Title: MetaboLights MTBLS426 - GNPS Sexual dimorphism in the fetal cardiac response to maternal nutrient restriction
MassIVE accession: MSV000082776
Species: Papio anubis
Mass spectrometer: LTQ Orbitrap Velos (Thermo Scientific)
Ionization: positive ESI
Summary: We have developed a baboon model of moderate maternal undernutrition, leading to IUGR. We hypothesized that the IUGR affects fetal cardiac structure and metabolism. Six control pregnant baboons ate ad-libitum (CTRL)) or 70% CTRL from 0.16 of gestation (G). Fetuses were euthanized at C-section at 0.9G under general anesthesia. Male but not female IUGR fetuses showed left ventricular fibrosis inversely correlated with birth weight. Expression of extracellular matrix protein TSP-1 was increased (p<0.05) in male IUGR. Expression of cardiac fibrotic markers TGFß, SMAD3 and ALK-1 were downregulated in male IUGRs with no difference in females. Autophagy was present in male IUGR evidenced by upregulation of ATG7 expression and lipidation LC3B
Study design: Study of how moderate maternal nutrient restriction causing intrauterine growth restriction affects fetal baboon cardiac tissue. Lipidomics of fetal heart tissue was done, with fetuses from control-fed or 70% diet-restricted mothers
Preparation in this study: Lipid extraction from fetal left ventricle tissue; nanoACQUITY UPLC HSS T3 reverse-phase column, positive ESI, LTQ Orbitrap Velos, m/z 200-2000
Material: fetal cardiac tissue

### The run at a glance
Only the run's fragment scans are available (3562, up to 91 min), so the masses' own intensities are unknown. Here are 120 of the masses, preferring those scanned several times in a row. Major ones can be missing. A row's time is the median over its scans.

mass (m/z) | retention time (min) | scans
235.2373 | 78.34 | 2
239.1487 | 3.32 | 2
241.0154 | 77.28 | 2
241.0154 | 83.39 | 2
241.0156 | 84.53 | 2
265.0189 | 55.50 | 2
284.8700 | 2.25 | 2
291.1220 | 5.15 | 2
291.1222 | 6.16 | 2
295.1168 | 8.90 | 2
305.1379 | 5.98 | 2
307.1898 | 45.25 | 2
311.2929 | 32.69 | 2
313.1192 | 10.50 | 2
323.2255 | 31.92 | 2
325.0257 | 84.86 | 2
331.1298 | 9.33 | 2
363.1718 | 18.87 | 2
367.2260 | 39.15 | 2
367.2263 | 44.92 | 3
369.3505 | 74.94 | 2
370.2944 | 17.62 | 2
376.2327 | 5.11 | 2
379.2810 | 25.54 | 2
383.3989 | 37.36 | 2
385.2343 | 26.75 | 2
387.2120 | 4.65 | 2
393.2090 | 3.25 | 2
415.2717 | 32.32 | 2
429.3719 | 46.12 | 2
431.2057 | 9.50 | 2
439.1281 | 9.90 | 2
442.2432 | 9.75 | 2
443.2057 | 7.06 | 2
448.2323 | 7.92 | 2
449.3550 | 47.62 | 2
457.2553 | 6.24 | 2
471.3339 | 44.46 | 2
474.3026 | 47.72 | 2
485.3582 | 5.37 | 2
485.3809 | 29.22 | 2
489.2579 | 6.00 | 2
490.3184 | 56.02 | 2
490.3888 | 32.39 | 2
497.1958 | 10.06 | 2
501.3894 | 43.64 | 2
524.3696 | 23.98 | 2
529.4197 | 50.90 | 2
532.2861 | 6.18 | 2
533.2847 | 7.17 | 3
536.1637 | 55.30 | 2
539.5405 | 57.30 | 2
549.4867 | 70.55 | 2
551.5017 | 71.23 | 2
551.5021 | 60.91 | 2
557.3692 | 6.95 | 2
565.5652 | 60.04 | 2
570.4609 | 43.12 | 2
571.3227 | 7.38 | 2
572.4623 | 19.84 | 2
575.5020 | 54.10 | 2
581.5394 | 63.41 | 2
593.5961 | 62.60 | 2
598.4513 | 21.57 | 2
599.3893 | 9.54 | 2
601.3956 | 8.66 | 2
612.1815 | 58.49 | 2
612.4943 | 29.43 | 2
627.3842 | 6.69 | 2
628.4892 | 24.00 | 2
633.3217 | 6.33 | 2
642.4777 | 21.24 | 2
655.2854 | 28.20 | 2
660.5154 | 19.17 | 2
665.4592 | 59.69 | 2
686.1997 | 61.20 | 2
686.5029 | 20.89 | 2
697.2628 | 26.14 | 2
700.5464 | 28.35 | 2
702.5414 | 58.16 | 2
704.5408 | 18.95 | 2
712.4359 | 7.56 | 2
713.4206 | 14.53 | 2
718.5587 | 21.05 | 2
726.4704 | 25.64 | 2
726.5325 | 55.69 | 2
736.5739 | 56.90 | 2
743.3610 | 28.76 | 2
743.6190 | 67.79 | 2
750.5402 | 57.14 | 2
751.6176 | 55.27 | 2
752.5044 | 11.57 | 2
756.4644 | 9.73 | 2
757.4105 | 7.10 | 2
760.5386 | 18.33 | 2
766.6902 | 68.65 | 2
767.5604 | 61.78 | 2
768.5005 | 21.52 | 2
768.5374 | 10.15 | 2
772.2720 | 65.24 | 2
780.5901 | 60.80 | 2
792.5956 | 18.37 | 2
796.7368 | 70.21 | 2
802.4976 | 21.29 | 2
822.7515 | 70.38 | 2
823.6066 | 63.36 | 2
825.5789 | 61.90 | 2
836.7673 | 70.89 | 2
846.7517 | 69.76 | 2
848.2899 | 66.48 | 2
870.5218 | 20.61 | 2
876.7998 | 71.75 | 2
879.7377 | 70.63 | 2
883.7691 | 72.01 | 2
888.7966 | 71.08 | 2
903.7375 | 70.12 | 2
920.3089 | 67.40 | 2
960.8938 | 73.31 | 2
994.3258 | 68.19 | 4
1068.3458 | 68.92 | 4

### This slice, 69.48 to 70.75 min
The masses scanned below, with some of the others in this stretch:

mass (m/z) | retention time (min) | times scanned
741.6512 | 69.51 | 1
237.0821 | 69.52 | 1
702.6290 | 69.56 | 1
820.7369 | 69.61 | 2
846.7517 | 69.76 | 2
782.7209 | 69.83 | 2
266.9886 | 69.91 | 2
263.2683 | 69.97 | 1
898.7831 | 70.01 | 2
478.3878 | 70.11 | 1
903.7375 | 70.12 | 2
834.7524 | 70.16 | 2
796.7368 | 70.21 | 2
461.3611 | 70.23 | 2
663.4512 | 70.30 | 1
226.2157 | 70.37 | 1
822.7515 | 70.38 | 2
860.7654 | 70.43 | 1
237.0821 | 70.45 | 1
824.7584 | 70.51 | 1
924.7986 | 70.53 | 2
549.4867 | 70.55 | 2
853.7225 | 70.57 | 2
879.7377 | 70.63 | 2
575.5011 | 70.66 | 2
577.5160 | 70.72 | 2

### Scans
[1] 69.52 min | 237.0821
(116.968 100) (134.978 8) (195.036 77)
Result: Likely inorganic or metal-containing ion.

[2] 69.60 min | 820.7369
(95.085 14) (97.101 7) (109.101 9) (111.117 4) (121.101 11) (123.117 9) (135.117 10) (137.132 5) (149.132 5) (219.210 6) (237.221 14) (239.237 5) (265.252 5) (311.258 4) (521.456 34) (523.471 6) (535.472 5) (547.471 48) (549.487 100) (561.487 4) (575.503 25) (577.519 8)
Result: triacylglycerol; TG 48:2; C51H94O6; [M+NH4]+.
Annotated peaks: 95.085 = C7H11+ | 97.101 = C7H13+ | 109.101 = C8H13+ | 111.117 = C8H15+ | 121.101 = C9H13+ | 123.117 = C9H15+ | 135.117 = C10H15+ | 137.132 = C10H17+ | 149.132 = C11H17+ | 219.210 = C16H27+ | 237.221 = C16H29O+ | 239.237 = C16H31O+ | 265.252 = C18H33O+ | 521.456 = C33H61O4+ | 523.471 = C33H63O4+ | 535.472 = C34H63O4+ | 547.471 = C35H63O4+ | 549.487 = C35H65O4+ | 575.503 = C37H67O4+ | 577.519 = C37H69O4+

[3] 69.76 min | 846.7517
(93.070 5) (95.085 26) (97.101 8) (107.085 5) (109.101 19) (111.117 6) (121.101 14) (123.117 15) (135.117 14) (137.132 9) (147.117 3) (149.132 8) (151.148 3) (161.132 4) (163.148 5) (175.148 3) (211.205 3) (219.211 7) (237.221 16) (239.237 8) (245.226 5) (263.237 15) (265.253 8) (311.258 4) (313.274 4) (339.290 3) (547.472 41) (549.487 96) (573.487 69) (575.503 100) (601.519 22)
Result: Lipid: TG 50:3 (C53H96O6, [M+NH4]+).
Annotated peaks: 93.070 = C7H9+ | 95.085 = C7H11+ | 97.101 = C7H13+ | 107.085 = C8H11+ | 109.101 = C8H13+ | 111.117 = C8H15+ | 121.101 = C9H13+ | 123.117 = C9H15+ | 135.117 = C10H15+ | 137.132 = C10H17+ | 149.132 = C11H17+ | 163.148 = C12H19+ | 219.211 = C16H27+ | 237.221 = C16H29O+ | 239.237 = C16H31O+ | 245.226 = C18H29+ | 263.237 = C18H31O+ | 265.253 = C18H33O+ | 311.258 = C19H35O3+ | 313.274 = C19H37O3+ | 547.472 = C35H63O4+ | 549.487 = C35H65O4+ | 573.487 = C37H65O4+ | 575.503 = C37H67O4+ | 601.519 = C39H69O4+

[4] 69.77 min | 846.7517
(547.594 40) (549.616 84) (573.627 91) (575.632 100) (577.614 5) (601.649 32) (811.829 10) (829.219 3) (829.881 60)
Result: The ion is C53H100NO6+. A better scan would help confirm this.

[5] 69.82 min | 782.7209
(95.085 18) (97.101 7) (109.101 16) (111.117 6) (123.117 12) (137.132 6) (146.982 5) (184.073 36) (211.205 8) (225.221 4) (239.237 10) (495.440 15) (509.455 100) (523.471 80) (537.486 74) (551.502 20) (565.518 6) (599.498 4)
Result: Lipid: TG 45:0 (C48H92O6, [M+NH4]+).
Annotated peaks: 95.085 = C7H11+ | 97.101 = C7H13+ | 109.101 = C8H13+ | 111.117 = C8H15+ | 123.117 = C9H15+ | 137.132 = C10H17+ | 211.205 = C14H27O+ | 225.221 = C15H29O+ | 239.237 = C16H31O+ | 495.440 = C31H59O4+ | 509.455 = C32H61O4+ | 523.471 = C33H63O4+ | 537.486 = C34H65O4+ | 551.502 = C35H67O4+ | 565.518 = C36H69O4+

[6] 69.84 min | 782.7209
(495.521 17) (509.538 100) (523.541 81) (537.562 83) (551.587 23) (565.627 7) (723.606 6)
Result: Ion formula probably C48H96NO6+.

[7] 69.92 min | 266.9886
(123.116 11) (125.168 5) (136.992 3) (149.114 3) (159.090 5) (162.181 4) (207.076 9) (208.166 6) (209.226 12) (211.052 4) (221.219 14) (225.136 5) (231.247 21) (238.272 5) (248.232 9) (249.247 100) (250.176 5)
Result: Likely inorganic or metal-containing ion. A better scan would help confirm this.

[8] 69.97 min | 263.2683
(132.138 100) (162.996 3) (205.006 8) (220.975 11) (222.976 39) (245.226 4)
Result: Ion formula probably C14H35N2O2+.
Annotated peaks: 132.138 = C7H18NO+ (loss of C7H17NO)

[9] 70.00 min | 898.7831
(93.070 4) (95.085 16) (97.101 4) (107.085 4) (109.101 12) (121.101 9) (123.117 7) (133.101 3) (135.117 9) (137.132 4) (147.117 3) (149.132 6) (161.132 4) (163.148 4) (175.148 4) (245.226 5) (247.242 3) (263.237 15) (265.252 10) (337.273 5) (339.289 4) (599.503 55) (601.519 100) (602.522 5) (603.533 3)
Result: triacylglycerol; TG 54:5; C57H100O6; [M+NH4]+.
Annotated peaks: 93.070 = C7H9+ | 95.085 = C7H11+ | 97.101 = C7H13+ | 107.085 = C8H11+ | 109.101 = C8H13+ | 121.101 = C9H13+ | 123.117 = C9H15+ | 135.117 = C10H15+ | 137.132 = C10H17+ | 149.132 = C11H17+ | 163.148 = C12H19+ | 245.226 = C18H29+ | 263.237 = C18H31O+ | 265.252 = C18H33O+ | 337.273 = C21H37O3+ | 339.289 = C21H39O3+ | 599.503 = C39H67O4+ | 601.519 = C39H69O4+

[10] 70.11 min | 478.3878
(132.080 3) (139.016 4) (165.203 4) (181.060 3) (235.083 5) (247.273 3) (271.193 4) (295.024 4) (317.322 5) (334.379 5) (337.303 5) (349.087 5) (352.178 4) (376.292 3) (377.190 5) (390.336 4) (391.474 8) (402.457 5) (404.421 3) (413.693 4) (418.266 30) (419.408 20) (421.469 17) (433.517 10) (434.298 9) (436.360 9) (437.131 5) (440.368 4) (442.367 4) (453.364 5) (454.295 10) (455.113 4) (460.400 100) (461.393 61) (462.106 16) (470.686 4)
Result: Ion formula probably C29H52NO4+. Much of the strong signal is not assigned to this ion.

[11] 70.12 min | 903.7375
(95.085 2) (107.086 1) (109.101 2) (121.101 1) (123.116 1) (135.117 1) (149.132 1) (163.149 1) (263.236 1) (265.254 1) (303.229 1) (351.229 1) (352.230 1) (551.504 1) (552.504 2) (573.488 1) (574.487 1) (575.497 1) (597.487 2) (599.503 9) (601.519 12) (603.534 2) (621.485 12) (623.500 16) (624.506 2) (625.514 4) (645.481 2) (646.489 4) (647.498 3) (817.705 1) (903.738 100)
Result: Ion C57H100NaO6+, likely [M+Na]+ of C57H100O6; structure open. Likely class: Glycerolipids.
Annotated peaks: 95.085 = C7H11+ | 109.101 = C8H13+ | 121.101 = C9H13+ | 123.116 = C9H15+ | 135.117 = C10H15+ | 263.236 = C18H31O+ | 351.229 = C22H32NaO2+ | 551.504 = C35H67O4+ | 573.488 = C37H65O4+ | 575.497 = C35H68NaO4+ | 625.514 = C39H70NaO4+ | 645.481 = C41H66NaO4+ | 646.489 = C41H67NaO4+• | 647.498 = C41H68NaO4+ | 903.738 = precursor

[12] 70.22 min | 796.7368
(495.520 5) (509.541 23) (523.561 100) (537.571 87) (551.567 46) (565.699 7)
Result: The ion is C49H98NO6+. A better scan would help confirm this.

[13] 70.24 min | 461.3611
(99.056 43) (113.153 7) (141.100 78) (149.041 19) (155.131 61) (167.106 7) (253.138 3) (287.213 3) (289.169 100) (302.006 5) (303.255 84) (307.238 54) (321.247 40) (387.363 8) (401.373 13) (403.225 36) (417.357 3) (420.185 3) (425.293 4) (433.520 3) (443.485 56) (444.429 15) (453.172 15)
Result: The ion is C29H49O4+. A better scan would help confirm this. Much of the strong signal is not assigned to this ion.

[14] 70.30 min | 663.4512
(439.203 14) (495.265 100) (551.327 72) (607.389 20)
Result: Likely Tris(2,4-di-tert-butylphenyl)phosphate, CC(C)(C)c1ccc(OP(=O)(Oc2ccc(C(C)(C)C)cc2C(C)(C)C)Oc2ccc(C(C)(C)C)cc2C(C)(C)C)c(C(C)(C)C)c1 (C42H63O4P, [M+H]+). Likely class: Organic phosphoric acids and derivatives.
Candidates for C42H63O4P [M+H]+, with the chance of each: 80% Tris(2,4-di-tert-butylphenyl)phosphate, CC(C)(C)c1ccc(OP(=O)(Oc2ccc(C(C)(C)C)cc2C(C)(C)C)Oc2ccc(C(C)(C)C)cc2C(C)(C)C)c(C(C)(C)C)c1 | 4% tris(3,5-ditert-butylphenyl) phosphate, CC(C)(C)c1cc(OP(=O)(Oc2cc(C(C)(C)C)cc(C(C)(C)C)c2)Oc2cc(C(C)(C)C)cc(C(C)(C)C)c2)cc(C(C)(C)C)c1 | 16% other
Annotated peaks: 439.203 = C26H32O4P+ | 495.265 = C30H40O4P+ (loss of C12H24) | 551.327 = C34H48O4P+ (loss of C8H16) | 607.389 = C38H56O4P+ (loss of C4H8)

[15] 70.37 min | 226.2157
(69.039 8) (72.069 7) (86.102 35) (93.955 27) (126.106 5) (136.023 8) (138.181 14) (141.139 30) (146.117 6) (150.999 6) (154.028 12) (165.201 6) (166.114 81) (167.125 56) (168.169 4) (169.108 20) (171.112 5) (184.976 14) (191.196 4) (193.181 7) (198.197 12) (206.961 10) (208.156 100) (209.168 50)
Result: Not annotated.

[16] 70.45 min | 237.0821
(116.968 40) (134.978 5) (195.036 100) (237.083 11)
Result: Likely inorganic or metal-containing ion.

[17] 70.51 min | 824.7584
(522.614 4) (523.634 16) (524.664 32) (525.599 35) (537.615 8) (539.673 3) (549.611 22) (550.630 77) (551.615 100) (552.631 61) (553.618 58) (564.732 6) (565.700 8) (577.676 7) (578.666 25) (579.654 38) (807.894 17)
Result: Ion formula probably C51H100NO6+. The selected precursor is its M+2 isotope peak.

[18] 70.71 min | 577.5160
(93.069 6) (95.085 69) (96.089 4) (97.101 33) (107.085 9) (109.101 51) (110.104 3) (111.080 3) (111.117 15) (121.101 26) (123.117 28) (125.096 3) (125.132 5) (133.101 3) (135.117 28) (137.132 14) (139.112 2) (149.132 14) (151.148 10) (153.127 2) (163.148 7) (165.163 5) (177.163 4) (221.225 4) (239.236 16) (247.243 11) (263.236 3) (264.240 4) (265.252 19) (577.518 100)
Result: The ion is C37H69O4+. Likely class: Glycerolipids.
Annotated peaks: 93.069 = C7H9+ | 95.085 = C7H11+ | 97.101 = C7H13+ | 107.085 = C8H11+ | 109.101 = C8H13+ | 111.080 = C7H11O+ | 111.117 = C8H15+ | 121.101 = C9H13+ | 123.117 = C9H15+ | 125.132 = C9H17+ | 133.101 = C10H13+ | 135.117 = C10H15+ | 137.132 = C10H17+ | 149.132 = C11H17+ | 151.148 = C11H19+ | 163.148 = C12H19+ | 165.163 = C12H21+ | 177.163 = C13H21+ | 221.225 = C16H29+ | 239.236 = C16H31O+ | 247.243 = C18H31+ | 263.236 = C18H31O+ | 265.252 = C18H33O+ | 577.518 = precursor

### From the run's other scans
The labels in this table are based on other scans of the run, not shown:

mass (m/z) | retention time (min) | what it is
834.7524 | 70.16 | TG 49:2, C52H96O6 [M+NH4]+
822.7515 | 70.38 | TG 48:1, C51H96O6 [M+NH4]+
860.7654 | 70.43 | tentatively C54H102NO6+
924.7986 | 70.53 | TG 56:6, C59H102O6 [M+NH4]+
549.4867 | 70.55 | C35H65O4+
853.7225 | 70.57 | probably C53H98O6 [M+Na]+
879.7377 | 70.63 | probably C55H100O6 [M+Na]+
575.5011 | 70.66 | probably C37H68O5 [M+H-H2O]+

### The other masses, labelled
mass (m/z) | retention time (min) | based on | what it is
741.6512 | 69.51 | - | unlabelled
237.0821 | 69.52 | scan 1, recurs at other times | probably an inorganic or metal-containing ion (perhaps background, or a peak's tail)
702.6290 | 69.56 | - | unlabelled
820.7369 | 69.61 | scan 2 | TG 48:2, C51H94O6 [M+NH4]+
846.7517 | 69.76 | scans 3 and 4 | TG 50:3, C53H96O6 [M+NH4]+
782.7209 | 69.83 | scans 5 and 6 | TG 45:0, C48H92O6 [M+NH4]+
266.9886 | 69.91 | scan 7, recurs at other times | probably an inorganic or metal-containing ion (perhaps background, or a peak's tail)
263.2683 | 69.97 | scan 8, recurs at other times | tentatively C14H35N2O2+ (perhaps background, or a peak's tail)
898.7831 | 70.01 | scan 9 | TG 54:5, C57H100O6 [M+NH4]+
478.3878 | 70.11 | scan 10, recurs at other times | tentatively C29H52NO4+ (the spectrum may be mixed) (perhaps background, or a peak's tail)
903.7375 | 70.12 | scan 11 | probably C57H100O6 [M+Na]+
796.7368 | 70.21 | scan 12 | probably C49H98NO6+
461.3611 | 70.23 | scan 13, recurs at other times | probably C29H49O4+ (the spectrum may be mixed) (perhaps background, or a peak's tail)
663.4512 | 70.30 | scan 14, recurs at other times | likely Tris(2,4-di-tert-butylphenyl)phosphate, C42H63O4P [M+H]+, usually a lab contaminant (perhaps background, or a peak's tail)
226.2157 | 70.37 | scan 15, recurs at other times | unlabelled (perhaps background, or a peak's tail)
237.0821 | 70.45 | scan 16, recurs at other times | probably an inorganic or metal-containing ion (perhaps background, or a peak's tail)
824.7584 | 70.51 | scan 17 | perhaps an isotope peak of C51H100NO6+
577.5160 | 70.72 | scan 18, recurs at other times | C37H69O4+ (perhaps background, or a peak's tail)